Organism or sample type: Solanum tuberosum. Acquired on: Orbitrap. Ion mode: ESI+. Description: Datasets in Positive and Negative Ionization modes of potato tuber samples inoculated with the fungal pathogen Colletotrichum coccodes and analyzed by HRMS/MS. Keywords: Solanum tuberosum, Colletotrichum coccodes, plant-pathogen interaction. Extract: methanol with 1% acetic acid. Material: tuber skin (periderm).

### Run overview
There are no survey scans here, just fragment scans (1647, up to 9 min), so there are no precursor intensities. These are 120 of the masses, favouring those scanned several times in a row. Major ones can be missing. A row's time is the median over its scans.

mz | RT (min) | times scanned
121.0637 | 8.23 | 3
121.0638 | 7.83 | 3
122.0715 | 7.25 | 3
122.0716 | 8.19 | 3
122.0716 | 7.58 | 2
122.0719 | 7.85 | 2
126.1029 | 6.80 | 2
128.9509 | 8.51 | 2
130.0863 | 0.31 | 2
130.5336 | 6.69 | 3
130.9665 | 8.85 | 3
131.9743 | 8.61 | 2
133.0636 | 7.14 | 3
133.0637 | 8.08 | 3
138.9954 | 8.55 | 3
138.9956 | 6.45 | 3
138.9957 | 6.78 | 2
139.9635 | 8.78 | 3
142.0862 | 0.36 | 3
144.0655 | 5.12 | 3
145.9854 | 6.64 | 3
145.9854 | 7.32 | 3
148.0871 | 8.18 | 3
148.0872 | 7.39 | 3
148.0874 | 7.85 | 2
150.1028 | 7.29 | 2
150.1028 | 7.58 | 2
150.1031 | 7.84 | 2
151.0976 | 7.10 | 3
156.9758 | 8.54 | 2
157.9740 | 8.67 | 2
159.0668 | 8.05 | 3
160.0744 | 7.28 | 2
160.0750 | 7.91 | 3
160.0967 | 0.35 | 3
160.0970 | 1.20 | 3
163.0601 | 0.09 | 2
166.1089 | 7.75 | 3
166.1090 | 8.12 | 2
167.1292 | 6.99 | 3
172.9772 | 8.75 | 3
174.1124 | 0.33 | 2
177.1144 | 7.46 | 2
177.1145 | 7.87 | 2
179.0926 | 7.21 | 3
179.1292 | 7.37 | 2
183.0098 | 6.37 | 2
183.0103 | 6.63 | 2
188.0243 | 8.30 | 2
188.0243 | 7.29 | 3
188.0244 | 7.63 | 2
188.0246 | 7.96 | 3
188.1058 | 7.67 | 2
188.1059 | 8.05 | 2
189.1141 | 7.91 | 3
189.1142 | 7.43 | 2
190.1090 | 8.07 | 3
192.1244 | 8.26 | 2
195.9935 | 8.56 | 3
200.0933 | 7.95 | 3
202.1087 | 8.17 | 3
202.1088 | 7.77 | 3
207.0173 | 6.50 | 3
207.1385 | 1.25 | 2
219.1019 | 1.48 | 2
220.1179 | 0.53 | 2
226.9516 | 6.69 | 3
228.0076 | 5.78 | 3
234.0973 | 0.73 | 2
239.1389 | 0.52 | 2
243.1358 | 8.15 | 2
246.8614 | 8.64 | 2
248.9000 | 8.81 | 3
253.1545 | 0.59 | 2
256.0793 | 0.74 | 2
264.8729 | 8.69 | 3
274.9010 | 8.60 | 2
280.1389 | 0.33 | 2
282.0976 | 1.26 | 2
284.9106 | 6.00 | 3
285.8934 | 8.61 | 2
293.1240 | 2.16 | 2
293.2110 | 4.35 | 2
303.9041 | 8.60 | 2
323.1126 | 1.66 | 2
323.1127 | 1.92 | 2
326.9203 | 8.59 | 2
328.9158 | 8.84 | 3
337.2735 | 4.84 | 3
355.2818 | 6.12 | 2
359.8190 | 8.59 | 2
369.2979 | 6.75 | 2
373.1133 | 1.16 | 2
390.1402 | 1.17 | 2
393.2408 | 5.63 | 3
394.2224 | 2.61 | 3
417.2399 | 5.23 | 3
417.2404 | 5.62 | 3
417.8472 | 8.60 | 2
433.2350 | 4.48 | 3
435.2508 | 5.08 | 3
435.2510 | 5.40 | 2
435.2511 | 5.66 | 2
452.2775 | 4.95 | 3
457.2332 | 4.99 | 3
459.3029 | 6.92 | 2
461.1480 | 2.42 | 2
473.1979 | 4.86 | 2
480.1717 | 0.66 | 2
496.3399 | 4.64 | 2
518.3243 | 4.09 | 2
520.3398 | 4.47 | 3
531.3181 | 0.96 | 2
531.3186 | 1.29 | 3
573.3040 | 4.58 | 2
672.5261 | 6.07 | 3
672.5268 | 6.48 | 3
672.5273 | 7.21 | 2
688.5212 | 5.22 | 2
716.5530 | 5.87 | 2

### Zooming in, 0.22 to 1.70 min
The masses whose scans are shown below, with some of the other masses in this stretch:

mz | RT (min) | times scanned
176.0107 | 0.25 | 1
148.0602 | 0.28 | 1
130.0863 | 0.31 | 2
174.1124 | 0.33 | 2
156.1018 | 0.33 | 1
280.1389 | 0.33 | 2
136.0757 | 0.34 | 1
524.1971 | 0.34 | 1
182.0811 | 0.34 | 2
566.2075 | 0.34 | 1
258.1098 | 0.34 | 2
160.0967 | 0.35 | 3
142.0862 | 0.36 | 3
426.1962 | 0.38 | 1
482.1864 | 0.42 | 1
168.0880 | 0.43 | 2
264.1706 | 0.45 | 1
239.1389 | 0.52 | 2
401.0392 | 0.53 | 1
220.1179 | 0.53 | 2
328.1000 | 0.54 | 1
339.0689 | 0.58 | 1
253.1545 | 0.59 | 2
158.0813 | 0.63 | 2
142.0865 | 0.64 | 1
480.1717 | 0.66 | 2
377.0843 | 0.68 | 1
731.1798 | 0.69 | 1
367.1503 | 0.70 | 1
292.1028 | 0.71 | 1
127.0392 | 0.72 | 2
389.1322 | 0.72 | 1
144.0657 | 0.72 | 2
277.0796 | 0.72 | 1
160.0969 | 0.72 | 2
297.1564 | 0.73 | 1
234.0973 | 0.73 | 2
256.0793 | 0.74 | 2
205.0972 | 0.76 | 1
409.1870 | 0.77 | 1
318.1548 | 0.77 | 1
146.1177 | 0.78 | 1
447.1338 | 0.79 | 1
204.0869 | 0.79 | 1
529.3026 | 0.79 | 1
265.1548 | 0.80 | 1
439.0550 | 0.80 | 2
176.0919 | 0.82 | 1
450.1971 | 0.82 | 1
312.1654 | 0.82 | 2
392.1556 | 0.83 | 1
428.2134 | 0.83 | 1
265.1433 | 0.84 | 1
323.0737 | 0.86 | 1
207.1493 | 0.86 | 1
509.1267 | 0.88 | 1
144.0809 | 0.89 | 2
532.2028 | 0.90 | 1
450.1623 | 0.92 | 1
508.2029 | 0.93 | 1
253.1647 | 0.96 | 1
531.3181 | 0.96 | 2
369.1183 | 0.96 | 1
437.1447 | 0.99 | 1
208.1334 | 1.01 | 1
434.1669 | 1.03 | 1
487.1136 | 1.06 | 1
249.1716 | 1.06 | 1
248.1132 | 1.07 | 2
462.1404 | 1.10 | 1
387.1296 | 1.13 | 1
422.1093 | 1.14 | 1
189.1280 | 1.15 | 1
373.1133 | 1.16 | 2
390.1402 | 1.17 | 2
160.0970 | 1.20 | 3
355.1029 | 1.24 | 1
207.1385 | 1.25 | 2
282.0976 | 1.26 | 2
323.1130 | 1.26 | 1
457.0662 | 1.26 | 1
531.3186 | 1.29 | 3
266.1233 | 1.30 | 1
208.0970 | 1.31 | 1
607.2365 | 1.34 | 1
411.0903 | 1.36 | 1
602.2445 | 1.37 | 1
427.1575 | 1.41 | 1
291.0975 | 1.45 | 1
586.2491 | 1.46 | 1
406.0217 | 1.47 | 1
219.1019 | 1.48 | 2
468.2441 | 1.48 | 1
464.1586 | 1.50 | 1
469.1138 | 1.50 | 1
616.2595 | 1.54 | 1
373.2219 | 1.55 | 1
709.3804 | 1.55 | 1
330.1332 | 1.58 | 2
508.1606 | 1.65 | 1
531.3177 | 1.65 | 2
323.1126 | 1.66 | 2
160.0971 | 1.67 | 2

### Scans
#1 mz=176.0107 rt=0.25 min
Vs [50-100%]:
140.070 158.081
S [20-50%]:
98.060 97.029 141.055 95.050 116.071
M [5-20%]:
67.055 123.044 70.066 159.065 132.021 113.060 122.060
Precursor loses CO2 to 132.021. Fragments with one fitting formula: 97.029 C5H5O2+, 95.050 C6H7O+, 67.055 C5H7+.

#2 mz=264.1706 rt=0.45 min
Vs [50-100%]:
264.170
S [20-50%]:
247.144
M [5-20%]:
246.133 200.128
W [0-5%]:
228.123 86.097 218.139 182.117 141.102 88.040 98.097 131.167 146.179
Ion formula probably C14H22N3O2+.

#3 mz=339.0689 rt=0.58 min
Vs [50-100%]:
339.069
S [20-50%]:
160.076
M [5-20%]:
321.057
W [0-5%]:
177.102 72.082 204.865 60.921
Composition C13H16NaO9+; not identified further. This scan alone may not settle the call.

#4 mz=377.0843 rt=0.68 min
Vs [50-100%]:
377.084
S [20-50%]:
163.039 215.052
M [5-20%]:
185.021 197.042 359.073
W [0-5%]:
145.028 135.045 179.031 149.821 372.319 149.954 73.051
[M+Na]+ of Chlorogenic Acid (C16H18O9); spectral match. O=C(C=Cc1ccc(O)c(O)c1)OC1CC(O)(C(=O)O)CC(O)C1O. Belongs to Organic oxygen compounds / Organooxygen compounds.
Annotated peaks:
  163.039 C9H7O3+ caffeoyl acylium
  185.021 C9H6NaO3+
  197.042 C7H10NaO5+
  215.052 C7H12NaO6+
  359.073 C16H16NaO8+ loss of H2O
  377.084 C16H18NaO9+ (precursor)

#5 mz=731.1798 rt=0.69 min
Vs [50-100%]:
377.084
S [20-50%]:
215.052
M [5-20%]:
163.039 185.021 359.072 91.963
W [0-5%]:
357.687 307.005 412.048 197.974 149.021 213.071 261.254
Elutes with scan 4, and the two masses fit one molecule, C16H18O9, as [M+Na]+ there and [2M+Na]+ here. That would make the ion C32H36NaO18+.
Annotated peaks:
  163.039 C9H7O3+
  185.021 C9H6NaO3+
  377.084 C16H18NaO9+

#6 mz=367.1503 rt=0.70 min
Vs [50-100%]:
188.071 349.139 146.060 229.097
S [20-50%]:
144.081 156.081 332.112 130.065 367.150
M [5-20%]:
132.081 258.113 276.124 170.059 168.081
[M+H]+ of C17H22N2O7. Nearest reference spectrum 1-beta-D-Glucopyranosyl-L-tryptophan, NC(Cc1cn(C2OC(CO)C(O)C(O)C2O)c2ccccc12)C(=O)O; the fit is partial, so an isomer is as likely. Compound class: Nucleosides, nucleotides, and analogues > Nucleoside and nucleotide analogues.
Annotated peaks:
  130.065 C9H8N+
  132.081 C9H10N+
  144.081 C10H10N+
  146.060 C9H8NO+
  156.081 C11H10N+
  168.081 C12H10N+
  188.071 C11H10NO2+
  229.097 C13H13N2O2+
  258.113 C15H16NO3+
  276.124 C15H18NO4+ loss of C2H5NO3
  332.112 C17H18NO6+ loss of H2O + NH3
  367.150 C17H23N2O7+ (precursor)

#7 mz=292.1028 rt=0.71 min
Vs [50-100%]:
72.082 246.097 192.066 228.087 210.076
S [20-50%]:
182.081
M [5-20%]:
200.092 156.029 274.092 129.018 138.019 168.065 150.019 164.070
Composition C11H18NO8+; not identified further. (p = 1.00). Likely class: Carboxylic acids and derivatives.
Annotated peaks:
  72.082 C4H10N+
  129.018 C5H5O4+
  138.019 C6H4NO3+
  150.019 C7H4NO3+
  156.029 C6H6NO4+
  164.070 C9H10NO2+
  182.081 C9H12NO3+
  192.066 C10H10NO3+
  200.092 C9H14NO4+ loss of C2H4O4
  210.076 C10H12NO4+
  228.087 C10H14NO5+ loss of CH2O2 + H2O
  246.097 C10H16NO6+ loss of CH2O2
  274.092 C11H16NO7+ loss of H2O

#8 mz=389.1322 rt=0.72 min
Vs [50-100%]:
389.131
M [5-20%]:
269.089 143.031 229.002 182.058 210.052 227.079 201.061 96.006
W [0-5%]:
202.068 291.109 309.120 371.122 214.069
Comes out with scan 6, and together they fit one molecule, C17H22N2O7, as [M+H]+ there and [M+Na]+ here. So this ion is probably C17H22N2NaO7+.
Structure candidates for C17H22N2O7 [M+Na]+, most likely first:
  O=CC(NC(Cc1c[nH]c2ccccc12)C(=O)O)C(O)C(O)C(O)CO (in silico), p=20%
  O=C(O)C(Cc1c[nH]c2ccccc12)NCC(=O)C(O)C(O)C(O)CO, p=7%
  not listed, p=73%
Annotated peaks:
  96.006 C2H3NNaO2+
  143.031 C4H8NaO4+
  182.058 C10H9NNaO+
  202.068 C6H13NNaO5+
  210.052 C11H9NNaO2+
  214.069 C7H13NNaO5+
  227.079 C11H12N2NaO2+
  269.089 C13H14N2NaO3+
  309.120 C16H18N2NaO3+ loss of CH4O4
  371.122 C17H20N2NaO6+ loss of H2O
  389.131 C17H22N2NaO7+ (precursor)

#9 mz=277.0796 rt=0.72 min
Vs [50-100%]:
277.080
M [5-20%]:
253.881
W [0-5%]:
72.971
Ion formula probably C11H14N2NaO5+. Another ion of the same compound would help confirm this.

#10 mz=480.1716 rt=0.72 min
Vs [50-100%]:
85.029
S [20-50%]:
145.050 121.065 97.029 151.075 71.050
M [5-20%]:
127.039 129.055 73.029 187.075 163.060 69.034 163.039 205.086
Ion C19H30NO13+, likely [M+NH4]+ of C19H26O13; structure open. (p = 0.78).
Structure candidates for C19H26O13 [M+NH4]+, most likely first:
  O=C(OC1OC(CO)C(OC2OC(CO)C(O)C(O)C2O)C(O)C1O)c1ccccc1O, p=8%
  O=Cc1ccc(OC2OC(CO)C(O)C(O)C2O)c(OC2OC(CO)C(O)C(O)C2O)c1, p=4%
  O=C(OC1OC(CO)C(O)C(O)C1O)c1ccc(OC2OC(CO)C(O)C(O)C2O)cc1, p=3%
  not listed, p=85%
Annotated peaks:
  69.034 C4H5O+
  71.050 C4H7O+
  73.029 C3H5O2+
  85.029 C4H5O2+
  97.029 C5H5O2+
  121.065 C8H9O+
  127.039 C6H7O3+
  129.055 C6H9O3+
  145.050 C6H9O4+
  151.075 C9H11O2+
  163.039 C9H7O3+
  163.060 C6H11O5+
  187.075 C12H11O2+
  205.086 C12H13O3+

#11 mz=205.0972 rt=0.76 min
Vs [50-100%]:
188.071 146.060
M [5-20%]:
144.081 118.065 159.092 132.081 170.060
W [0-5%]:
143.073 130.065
Neutral formula C11H12N2O2 ([M+H]+); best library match Tryptophan, SMILES NC(Cc1c[nH]c2ccccc12)C(=O)O. The spectrum does not separate it from O=C(O)CNCc1c[nH]c2ccccc12. Belongs to Indoles and derivatives.
Annotated peaks:
  118.065 C8H8N+ loss of C3H5NO2
  130.065 C9H8N+ loss of C2H5NO2
  132.081 C9H10N+ loss of C2H3NO2
  144.081 C10H10N+ loss of CH3NO2
  146.060 C9H8NO+ loss of C2H5NO
  159.092 C10H11N2+ loss of CH2O2
  170.060 C11H8NO+ loss of H2O + NH3
  188.071 C11H10NO2+ loss of NH3

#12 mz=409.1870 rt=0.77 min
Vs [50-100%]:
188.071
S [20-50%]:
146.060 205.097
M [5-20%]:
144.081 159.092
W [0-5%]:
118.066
Appears at about the same time as scan 11, and together they fit one molecule, C11H12N2O2, as [M+H]+ there and [2M+H]+ here. So this ion is probably C22H25N4O4+.
Annotated peaks:
  144.081 C10H10N+
  146.060 C9H8NO+
  159.092 C10H11N2+
  188.071 C11H10NO2+
  205.097 C11H13N2O2+

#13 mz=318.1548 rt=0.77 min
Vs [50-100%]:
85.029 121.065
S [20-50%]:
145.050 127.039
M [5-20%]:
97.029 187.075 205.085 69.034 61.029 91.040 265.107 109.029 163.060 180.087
Neutral formula C14H20O7 ([M+NH4]+); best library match Salidroside, SMILES OCC1OC(OCCc2ccc(O)cc2)C(O)C(O)C1O. Alternative with the same formula: 2-[4-(2-hydroxyethyl)phenoxy]-6-(hydroxymethyl)oxane-3,4,5-triol (OCCc1ccc(OC2OC(CO)C(O)C(O)C2O)cc1). (Organooxygen compounds).
Annotated peaks:
  61.029 C2H5O2+
  69.034 C4H5O+
  85.029 C4H5O2+
  91.040 C3H7O3+
  97.029 C5H5O2+
  109.029 C6H5O2+
  121.065 C8H9O+
  127.039 C6H7O3+
  145.050 C6H9O4+
  163.060 C6H11O5+
  187.075 C12H11O2+
  205.085 C12H13O3+

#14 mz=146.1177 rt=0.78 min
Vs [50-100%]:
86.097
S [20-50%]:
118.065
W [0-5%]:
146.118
Composition C7H16NO2+; not identified further. (p = 1.00). Likely class: Carboxylic acids and derivatives.
Annotated peaks:
  86.097 C5H12N+ loss of C2H4O2
  146.118 C7H16NO2+ (precursor)

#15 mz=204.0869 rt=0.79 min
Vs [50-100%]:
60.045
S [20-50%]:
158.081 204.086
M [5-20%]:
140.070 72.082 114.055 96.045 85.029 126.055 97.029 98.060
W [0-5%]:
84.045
Composition C8H14NO5+; not identified further. (p = 0.99).
Annotated peaks:
  60.045 C2H6NO+
  72.082 C4H10N+
  85.029 C4H5O2+
  96.045 C5H6NO+
  97.029 C5H5O2+
  98.060 C5H8NO+
  114.055 C5H8NO2+ loss of C3H6O3
  126.055 C6H8NO2+ loss of C2H6O3
  140.070 C7H10NO2+ loss of CH2O2 + H2O
  158.081 C7H12NO3+ loss of CH2O2
  204.086 C8H14NO5+ (precursor)

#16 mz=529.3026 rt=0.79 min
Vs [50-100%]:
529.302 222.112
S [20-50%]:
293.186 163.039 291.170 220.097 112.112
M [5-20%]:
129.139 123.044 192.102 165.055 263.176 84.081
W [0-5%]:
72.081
Ion C28H41N4O6+, likely [M+H]+ of C28H40N4O6; structure open. (p = 1.00). Likely class: Phenols.
Annotated peaks:
  72.081 C4H10N+
  84.081 C5H10N+
  112.112 C7H14N+
  123.044 C7H7O2+
  129.139 C7H17N2+
  163.039 C9H7O3+
  165.055 C9H9O3+
  192.102 C11H14NO2+
  220.097 C12H14NO3+
  222.112 C12H16NO3+
  263.176 C15H23N2O2+
  291.170 C16H23N2O3+
  293.186 C16H25N2O3+
  529.302 C28H41N4O6+ (precursor)

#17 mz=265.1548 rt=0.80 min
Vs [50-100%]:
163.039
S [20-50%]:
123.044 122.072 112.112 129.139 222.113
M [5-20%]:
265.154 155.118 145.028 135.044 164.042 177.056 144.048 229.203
Ion C14H21N2O3+, likely [M+H]+ of C14H20N2O3; structure open. (p = 0.94).
Structure candidates for C14H20N2O3 [M+H]+, most likely first:
  N-(5-aminopentyl)-3-(3,4-dihydroxyphenyl)prop-2-enamide, NCCCCCNC(=O)C=Cc1ccc(O)c(O)c1 (in silico), p=20%
  COc1ccc(C=CC(=O)NCCCCN)cc1O, p=7%
  not listed, p=73%
Annotated peaks:
  112.112 C7H14N+
  123.044 C7H7O2+
  129.139 C7H17N2+
  135.044 C8H7O2+
  145.028 C9H5O2+
  155.118 C8H15N2O+
  163.039 C9H7O3+
  177.056 C10H9O3+ loss of C4H12N2
  222.113 C12H16NO3+ loss of C2H5N
  265.154 C14H21N2O3+ (precursor)

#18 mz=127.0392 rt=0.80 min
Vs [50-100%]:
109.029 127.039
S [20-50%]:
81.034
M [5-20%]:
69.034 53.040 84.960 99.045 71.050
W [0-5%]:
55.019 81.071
Composition C6H7O3+; not identified further. (p = 1.00).
Annotated peaks:
  53.040 C4H5+ loss of C2H2O3
  69.034 C4H5O+ loss of C2H2O2
  71.050 C4H7O+ loss of C2O2
  81.034 C5H5O+ loss of CH2O2
  99.045 C5H7O2+ loss of CO
  109.029 C6H5O2+ loss of H2O
  127.039 C6H7O3+ (precursor)

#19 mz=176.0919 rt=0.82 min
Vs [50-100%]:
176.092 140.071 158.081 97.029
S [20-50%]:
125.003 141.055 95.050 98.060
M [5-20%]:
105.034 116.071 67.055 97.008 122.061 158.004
Composition C7H14NO4+; not identified further. (p = 1.00).
Structure candidates for C7H13NO4 [M+H]+, most likely first:
  Calistegin B2, OC1C2CCC(O)(N2)C(O)C1O, p=7%
  3,5-dihydroxy-7-iminoheptanoic acid, N=CCC(O)CC(O)CC(=O)O, p=6%
  not listed, p=87%
Annotated peaks:
  67.055 C5H7+
  95.050 C6H7O+
  97.029 C5H5O2+
  98.060 C5H8NO+ loss of C2H6O3
  105.034 C7H5O+
  116.071 C5H10NO2+ loss of C2H4O2
  122.061 C7H8NO+ loss of 3 H2O
  140.071 C7H10NO2+ loss of 2 H2O
  141.055 C7H9O3+ loss of H2O + NH3
  158.081 C7H12NO3+ loss of H2O
  176.092 C7H14NO4+ (precursor)

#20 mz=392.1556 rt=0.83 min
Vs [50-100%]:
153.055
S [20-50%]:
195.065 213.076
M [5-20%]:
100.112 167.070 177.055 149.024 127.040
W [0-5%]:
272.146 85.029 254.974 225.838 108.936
Composition C16H26NO10+; not identified further. (p = 1.00). Likely class: Organooxygen compounds.
Annotated peaks:
  127.040 C6H7O3+
  149.024 C8H5O3+
  153.055 C8H9O3+
  167.070 C9H11O3+
  177.055 C10H9O3+
  195.065 C10H11O4+
  213.076 C10H13O5+

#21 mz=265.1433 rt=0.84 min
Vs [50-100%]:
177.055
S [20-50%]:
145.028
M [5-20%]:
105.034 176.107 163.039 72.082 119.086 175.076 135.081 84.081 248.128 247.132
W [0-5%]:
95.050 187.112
Ion C15H21O4+, likely [M+H]+ of C15H20O4; structure open. (p = 0.92). Likely class: Cinnamic acids and derivatives.
Structure candidates for C15H20O4 [M+H]+, most likely first:
  CCC(C)COC(=O)C=Cc1ccc(O)c(OC)c1, p=9%
  COc1cc(C=CC(=O)OCCC(C)C)ccc1O, p=6%
  pentyl 3-(4-hydroxy-3-methoxyphenyl)prop-2-enoate, CCCCCOC(=O)C=Cc1ccc(O)c(OC)c1, p=3%
  not listed, p=82%
Annotated peaks:
  95.050 C6H7O+
  105.034 C7H5O+
  119.086 C9H11+
  135.081 C9H11O+
  145.028 C9H5O2+
  163.039 C9H7O3+
  175.076 C11H11O2+ loss of C4H10O2
  177.055 C10H9O3+ loss of C5H12O
  187.112 C13H15O+ loss of C2H6O3
  247.132 C15H19O3+ loss of H2O

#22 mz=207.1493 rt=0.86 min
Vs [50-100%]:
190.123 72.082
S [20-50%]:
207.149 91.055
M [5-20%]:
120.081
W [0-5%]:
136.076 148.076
Ion C12H19N2O+, likely [M+H]+ of C12H18N2O; structure open. (p = 1.00). Likely class: Benzene and substituted derivatives.
Structure candidates for C12H18N2O [M+H]+, most likely first:
  N-(4-aminobutyl)-2-phenylacetamide, NCCCCNC(=O)Cc1ccccc1 (in silico), p=22%
  not listed, p=78%
Annotated peaks:
  72.082 C4H10N+
  91.055 C7H7+
  120.081 C8H10N+ loss of C4H9NO
  190.123 C12H16NO+ loss of NH3
  207.149 C12H19N2O+ (precursor)

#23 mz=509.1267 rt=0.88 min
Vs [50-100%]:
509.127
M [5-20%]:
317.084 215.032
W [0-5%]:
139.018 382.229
Composition C21H26NaO13+; not identified further. (p = 0.96).
Structure candidates for C21H26O13 [M+Na]+, most likely first:
  Fabiatrin, COc1cc2ccc(=O)oc2cc1OC1OC(COC2OCC(O)C(O)C2O)C(O)C(O)C1O, p=16%
  Cc1cc(=O)c2c(O)cc(OC3OC(COC4OCC(O)C(O)C4O)C(O)C(O)C3O)cc2o1, p=13%
  not listed, p=71%
Annotated peaks:
  215.032 C10H8NaO4+
  317.084 C11H18NaO9+
  509.127 C21H26NaO13+ (precursor)

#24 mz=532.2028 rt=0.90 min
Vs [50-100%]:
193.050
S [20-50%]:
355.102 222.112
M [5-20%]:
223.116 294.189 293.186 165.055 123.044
Composition C23H34NO13+; not identified further. (p = 0.95).
Annotated peaks:
  123.044 C7H7O2+
  165.055 C9H9O3+
  193.050 C10H9O4+
  222.112 C12H16NO3+
  355.102 C16H19O9+

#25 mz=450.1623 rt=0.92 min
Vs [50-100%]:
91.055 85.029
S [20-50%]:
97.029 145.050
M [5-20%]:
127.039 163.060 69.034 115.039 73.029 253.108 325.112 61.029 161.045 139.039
Ion C18H28NO12+, likely [M+NH4]+ of C18H24O12; structure open. (p = 0.98).
Annotated peaks:
  61.029 C2H5O2+
  69.034 C4H5O+
  73.029 C3H5O2+
  85.029 C4H5O2+
  91.055 C7H7+
  97.029 C5H5O2+
  115.039 C5H7O3+
  127.039 C6H7O3+
  139.039 C7H7O3+
  145.050 C6H9O4+
  161.045 C6H9O5+
  163.060 C6H11O5+
  253.108 C13H17O5+
  325.112 C12H21O10+

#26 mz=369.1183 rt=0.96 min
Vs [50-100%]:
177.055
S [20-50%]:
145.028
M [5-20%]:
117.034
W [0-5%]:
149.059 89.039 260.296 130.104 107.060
Formula C17H20O9 ([M+H]+), rings plus double bonds: 8. No structure assigned.
Annotated peaks:
  117.034 C8H5O+
  145.028 C9H5O2+
  177.055 C10H9O3+

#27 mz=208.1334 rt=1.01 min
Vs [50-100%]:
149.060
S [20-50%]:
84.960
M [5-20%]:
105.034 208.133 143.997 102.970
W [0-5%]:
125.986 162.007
Composition C12H18NO2+; not identified further. (p = 1.00).
Annotated peaks:
  105.034 C7H5O+
  149.060 C9H9O2+ loss of C3H9N
  208.133 C12H18NO2+ (precursor)

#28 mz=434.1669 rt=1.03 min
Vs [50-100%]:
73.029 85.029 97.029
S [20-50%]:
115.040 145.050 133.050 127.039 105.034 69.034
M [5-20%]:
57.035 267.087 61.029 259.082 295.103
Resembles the [M+NH4]+ spectrum of 2-(4-Methoxyphenyl)ethyl 6-O-alpha-L-arabinopyranosyl-beta-D-glucopyranoside (COc1ccc(CCOC2OC(COC3OCC(O)C(O)C3O)C(O)C(O)C2O)cc1, m/z 464.2126); the precursor differs by -C2H6. Ion C18H28NO11+, neutral C18H24O11. Treat the relationship as a lead only.
Annotated peaks:
  61.029 C2H5O2+
  69.034 C4H5O+
  73.029 C3H5O2+
  85.029 C4H5O2+
  97.029 C5H5O2+
  105.034 C7H5O+
  115.040 C5H7O3+
  127.039 C6H7O3+
  133.050 C5H9O4+
  145.050 C6H9O4+
  259.082 C11H15O7+
  267.087 C13H15O6+
  295.103 C11H19O9+

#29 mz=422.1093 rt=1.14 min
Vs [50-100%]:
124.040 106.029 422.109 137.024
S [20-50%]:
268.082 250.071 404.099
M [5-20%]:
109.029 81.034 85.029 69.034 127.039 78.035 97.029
Ion C19H20NO10+, likely [M+H]+ of C19H19NO10; structure open. (p = 0.99).
Annotated peaks:
  69.034 C4H5O+
  78.035 C5H4N+
  81.034 C5H5O+
  85.029 C4H5O2+
  97.029 C5H5O2+
  106.029 C6H4NO+
  109.029 C6H5O2+
  124.040 C6H6NO2+
  127.039 C6H7O3+
  137.024 C7H5O3+
  250.071 C12H12NO5+
  268.082 C12H14NO6+
  404.099 C19H18NO9+ loss of H2O
  422.109 C19H20NO10+ (precursor)

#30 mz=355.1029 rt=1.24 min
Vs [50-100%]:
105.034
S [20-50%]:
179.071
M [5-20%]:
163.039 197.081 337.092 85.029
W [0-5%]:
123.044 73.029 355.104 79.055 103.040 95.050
Composition C16H19O9+; not identified further. (p = 1.00). Likely class: Organooxygen compounds. May be an in-source fragment.
Annotated peaks:
  85.029 C4H5O2+
  105.034 C7H5O+
  123.044 C7H7O2+
  163.039 C9H7O3+
  179.071 C10H11O3+
  197.081 C10H13O4+
  337.092 C16H17O8+ loss of H2O
  355.104 C16H19O9+ (precursor)

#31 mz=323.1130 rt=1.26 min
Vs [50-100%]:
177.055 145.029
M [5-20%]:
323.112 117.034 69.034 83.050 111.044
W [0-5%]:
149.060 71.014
Composition C16H19O7+; not identified further. (p = 1.00). Likely class: Cinnamic acids and derivatives.
Annotated peaks:
  69.034 C4H5O+
  83.050 C5H7O+
  111.044 C6H7O2+
  117.034 C8H5O+
  145.029 C9H5O2+
  149.060 C9H9O2+
  177.055 C10H9O3+
  323.112 C16H19O7+ (precursor)

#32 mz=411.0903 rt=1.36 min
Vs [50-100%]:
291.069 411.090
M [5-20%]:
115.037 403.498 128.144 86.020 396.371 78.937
Ion C16H20NaO11+, likely [M+Na]+ of C16H20O11; structure open. (p = 0.84). Likely class: Organooxygen compounds. Another ion of the same compound would help confirm this.
Annotated peaks:
  115.037 C3H8NaO3+
  291.069 C9H16NaO9+
  411.090 C16H20NaO11+ (precursor)

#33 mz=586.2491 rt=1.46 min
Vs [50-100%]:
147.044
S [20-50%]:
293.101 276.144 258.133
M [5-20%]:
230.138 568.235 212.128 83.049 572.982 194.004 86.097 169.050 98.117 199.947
Ion C27H40NO13+, likely [M+H]+ of C27H39NO13; structure open. (p = 0.94). Likely class: Cinnamic acids and derivatives.
Annotated peaks:
  83.049 C5H7O+
  86.097 C5H12N+
  147.044 C9H7O2+
  169.050 C8H9O4+
  212.128 C11H18NO3+
  230.138 C11H20NO4+
  258.133 C12H20NO5+
  276.144 C12H22NO6+
  293.101 C15H17O6+

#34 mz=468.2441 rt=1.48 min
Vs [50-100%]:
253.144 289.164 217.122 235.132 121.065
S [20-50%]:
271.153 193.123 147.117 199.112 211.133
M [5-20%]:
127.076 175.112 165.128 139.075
Ion C20H38NO11+, likely [M+NH4]+ of C20H34O11; structure open. (p = 0.97).
Annotated peaks:
  121.065 C8H9O+
  127.076 C7H11O2+
  139.075 C8H11O2+
  147.117 C11H15+
  165.128 C11H17O+
  175.112 C12H15O+
  193.123 C12H17O2+
  199.112 C14H15O+
  211.133 C12H19O3+
  217.122 C14H17O2+
  235.132 C14H19O3+
  253.144 C14H21O4+
  289.164 C14H25O6+

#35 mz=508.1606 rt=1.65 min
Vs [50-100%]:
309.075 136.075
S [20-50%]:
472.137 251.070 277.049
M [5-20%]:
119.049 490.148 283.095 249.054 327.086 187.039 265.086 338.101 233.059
Ion C27H26NO9+, likely [M+H]+ of C27H25NO9; structure open. (p = 0.91).
Annotated peaks:
  119.049 C8H7O+
  136.075 C8H10NO+
  187.039 C11H7O3+
  233.059 C16H9O2+
  249.054 C16H9O3+
  251.070 C16H11O3+
  265.086 C17H13O3+
  277.049 C17H9O4+
  309.075 C18H13O5+
  327.086 C18H15O6+
  490.148 C27H24NO8+ loss of H2O

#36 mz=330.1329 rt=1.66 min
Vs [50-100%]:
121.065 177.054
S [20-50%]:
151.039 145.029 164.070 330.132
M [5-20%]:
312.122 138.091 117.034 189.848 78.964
Ion C18H20NO5+, likely [M+H]+ of C18H19NO5; structure open. (p = 0.90).
Annotated peaks:
  117.034 C8H5O+
  121.065 C8H9O+
  138.091 C8H12NO+
  145.029 C9H5O2+
  151.039 C8H7O3+
  164.070 C9H10NO2+
  177.054 C10H9O3+
  312.122 C18H18NO4+ loss of H2O
  330.132 C18H20NO5+ (precursor)

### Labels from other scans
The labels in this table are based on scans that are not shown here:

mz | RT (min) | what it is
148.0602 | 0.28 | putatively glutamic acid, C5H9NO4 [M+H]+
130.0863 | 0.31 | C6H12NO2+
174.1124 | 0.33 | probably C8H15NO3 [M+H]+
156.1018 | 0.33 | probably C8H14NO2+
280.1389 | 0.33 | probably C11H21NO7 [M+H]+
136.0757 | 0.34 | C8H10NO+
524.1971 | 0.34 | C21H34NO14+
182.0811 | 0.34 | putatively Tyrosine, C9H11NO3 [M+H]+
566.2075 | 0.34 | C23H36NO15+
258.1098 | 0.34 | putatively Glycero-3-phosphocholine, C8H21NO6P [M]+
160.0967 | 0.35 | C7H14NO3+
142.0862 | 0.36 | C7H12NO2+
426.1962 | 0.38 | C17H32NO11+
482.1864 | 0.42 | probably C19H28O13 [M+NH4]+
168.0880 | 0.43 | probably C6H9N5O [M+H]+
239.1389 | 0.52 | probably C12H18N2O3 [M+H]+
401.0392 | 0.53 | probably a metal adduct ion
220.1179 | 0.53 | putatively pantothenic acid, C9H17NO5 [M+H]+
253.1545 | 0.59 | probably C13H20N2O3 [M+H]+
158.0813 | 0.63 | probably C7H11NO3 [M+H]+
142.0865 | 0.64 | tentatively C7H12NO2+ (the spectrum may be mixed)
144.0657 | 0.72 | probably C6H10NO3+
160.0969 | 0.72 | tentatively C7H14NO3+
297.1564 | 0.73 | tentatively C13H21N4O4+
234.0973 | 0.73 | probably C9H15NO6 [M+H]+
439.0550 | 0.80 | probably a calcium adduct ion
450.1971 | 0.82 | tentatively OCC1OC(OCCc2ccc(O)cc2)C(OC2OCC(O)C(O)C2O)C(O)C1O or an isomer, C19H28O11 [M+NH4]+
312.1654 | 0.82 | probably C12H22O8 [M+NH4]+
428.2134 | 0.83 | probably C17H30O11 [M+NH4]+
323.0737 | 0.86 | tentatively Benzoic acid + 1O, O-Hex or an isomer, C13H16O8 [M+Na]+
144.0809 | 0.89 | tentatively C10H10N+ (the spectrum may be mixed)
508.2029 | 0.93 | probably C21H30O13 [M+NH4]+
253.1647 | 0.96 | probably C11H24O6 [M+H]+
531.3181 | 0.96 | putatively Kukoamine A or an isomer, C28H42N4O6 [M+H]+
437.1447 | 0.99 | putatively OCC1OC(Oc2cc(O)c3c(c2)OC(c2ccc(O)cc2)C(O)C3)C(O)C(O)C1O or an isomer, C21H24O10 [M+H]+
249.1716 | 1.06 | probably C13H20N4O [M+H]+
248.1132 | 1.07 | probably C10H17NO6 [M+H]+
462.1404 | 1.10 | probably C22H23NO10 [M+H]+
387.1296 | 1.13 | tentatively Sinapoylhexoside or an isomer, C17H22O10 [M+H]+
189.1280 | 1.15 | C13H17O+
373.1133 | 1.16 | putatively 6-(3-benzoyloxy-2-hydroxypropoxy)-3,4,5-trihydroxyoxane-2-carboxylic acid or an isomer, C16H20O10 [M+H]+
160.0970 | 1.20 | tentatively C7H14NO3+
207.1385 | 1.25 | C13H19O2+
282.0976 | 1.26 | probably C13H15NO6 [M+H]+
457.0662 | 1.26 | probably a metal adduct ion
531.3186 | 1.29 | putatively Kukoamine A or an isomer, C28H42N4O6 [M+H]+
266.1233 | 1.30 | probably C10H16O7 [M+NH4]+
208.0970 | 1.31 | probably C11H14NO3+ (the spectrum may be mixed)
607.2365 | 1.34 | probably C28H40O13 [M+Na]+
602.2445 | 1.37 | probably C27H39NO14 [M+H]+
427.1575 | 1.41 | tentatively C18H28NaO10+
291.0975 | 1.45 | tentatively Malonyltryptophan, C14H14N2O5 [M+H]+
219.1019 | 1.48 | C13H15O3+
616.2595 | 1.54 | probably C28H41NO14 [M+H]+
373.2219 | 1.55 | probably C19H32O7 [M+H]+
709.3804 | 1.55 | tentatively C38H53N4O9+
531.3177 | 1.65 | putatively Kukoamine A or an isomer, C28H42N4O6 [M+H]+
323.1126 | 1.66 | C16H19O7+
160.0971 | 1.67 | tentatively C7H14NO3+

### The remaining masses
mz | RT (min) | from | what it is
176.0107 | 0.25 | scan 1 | no label
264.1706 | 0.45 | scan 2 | tentatively C14H22N3O2+
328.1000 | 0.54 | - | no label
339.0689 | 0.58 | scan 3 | probably C13H16NaO9+
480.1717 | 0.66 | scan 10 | probably C19H26O13 [M+NH4]+
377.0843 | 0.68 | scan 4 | putatively Chlorogenic Acid, C16H18O9 [M+Na]+
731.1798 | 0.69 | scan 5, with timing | probably [2M+Na]+ of the molecule that gives 377.0843 (putatively Chlorogenic Acid)
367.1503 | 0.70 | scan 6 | tentatively 1-beta-D-Glucopyranosyl-L-tryptophan or an isomer, C17H22N2O7 [M+H]+
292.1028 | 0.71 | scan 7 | C11H18NO8+
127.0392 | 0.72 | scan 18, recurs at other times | C6H7O3+ (perhaps background, or a peak's tail)
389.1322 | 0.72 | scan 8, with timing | probably [M+Na]+ of the molecule that gives 367.1503 (tentatively 1-beta-D-Glucopyranosyl-L-tryptophan or an isomer)
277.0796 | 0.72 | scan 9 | tentatively C11H14N2NaO5+
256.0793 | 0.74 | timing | probably [M+Na]+ of the molecule that gives 234.0973 (C9H15NO6)
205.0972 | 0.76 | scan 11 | putatively Tryptophan or an isomer, C11H12N2O2 [M+H]+
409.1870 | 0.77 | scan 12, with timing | probably [2M+H]+ of the molecule that gives 205.0972 (putatively Tryptophan or an isomer)
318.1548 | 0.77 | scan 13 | putatively Salidroside or an isomer, C14H20O7 [M+NH4]+
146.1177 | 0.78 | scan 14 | C7H16NO2+
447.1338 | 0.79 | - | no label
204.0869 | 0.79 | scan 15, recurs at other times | C8H14NO5+ (perhaps background, or a peak's tail)
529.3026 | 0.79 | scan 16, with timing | probably [2M+H]+ of the molecule that gives 265.1548 (C14H20N2O3)
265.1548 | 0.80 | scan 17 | probably C14H20N2O3 [M+H]+
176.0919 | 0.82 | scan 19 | C7H14NO4+
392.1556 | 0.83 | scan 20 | C16H26NO10+
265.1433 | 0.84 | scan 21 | probably C15H20O4 [M+H]+
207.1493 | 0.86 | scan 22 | probably C12H18N2O [M+H]+
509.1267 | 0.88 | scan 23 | C21H26NaO13+
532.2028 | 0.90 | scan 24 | C23H34NO13+
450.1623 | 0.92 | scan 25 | probably C18H24O12 [M+NH4]+
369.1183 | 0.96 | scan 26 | probably C17H20O9 [M+H]+
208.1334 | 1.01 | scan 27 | C12H18NO2+
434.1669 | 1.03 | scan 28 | probably C18H24O11 [M+NH4]+
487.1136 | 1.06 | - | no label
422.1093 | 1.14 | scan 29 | probably C19H19NO10 [M+H]+
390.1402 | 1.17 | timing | probably [M+NH4]+ of the molecule that gives 373.1133 (C16H20O10)
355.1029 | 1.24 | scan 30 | C16H19O9+
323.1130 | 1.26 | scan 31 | C16H19O7+
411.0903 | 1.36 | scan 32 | probably C16H20O11 [M+Na]+
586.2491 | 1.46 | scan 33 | probably C27H39NO13 [M+H]+
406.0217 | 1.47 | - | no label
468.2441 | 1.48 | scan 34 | probably C20H34O11 [M+NH4]+
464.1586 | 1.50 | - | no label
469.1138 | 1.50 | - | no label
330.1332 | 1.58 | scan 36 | probably C18H19NO5 [M+H]+
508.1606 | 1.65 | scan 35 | probably C27H25NO9 [M+H]+

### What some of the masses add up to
- At 0.68 min, 2 masses probably come from one molecule, putatively Chlorogenic Acid (C16H18O9): 377.0843 [M+Na]+ and 731.1798 [2M+Na]+.
- At 0.70 min, 2 masses probably come from one molecule, tentatively 1-beta-D-Glucopyranosyl-L-tryptophan or an isomer (C17H22N2O7): 367.1503 [M+H]+ and 389.1322 [M+Na]+.
- At 0.73 min, 2 masses probably come from one molecule, C9H15NO6: 234.0973 [M+H]+ and 256.0793 [M+Na]+.
- At 0.76 min, 2 masses probably come from one molecule, putatively Tryptophan or an isomer (C11H12N2O2): 205.0972 [M+H]+ and 409.1870 [2M+H]+.
- At 0.80 min, 2 masses probably come from one molecule, C14H20N2O3: 265.1548 [M+H]+ and 529.3026 [2M+H]+.
- At 1.16 min, 2 masses probably come from one molecule, putatively 6-(3-benzoyloxy-2-hydroxypropoxy)-3,4,5-trihydroxyoxane-2-carboxylic acid or an isomer (C16H20O10): 373.1133 [M+H]+ and 390.1402 [M+NH4]+.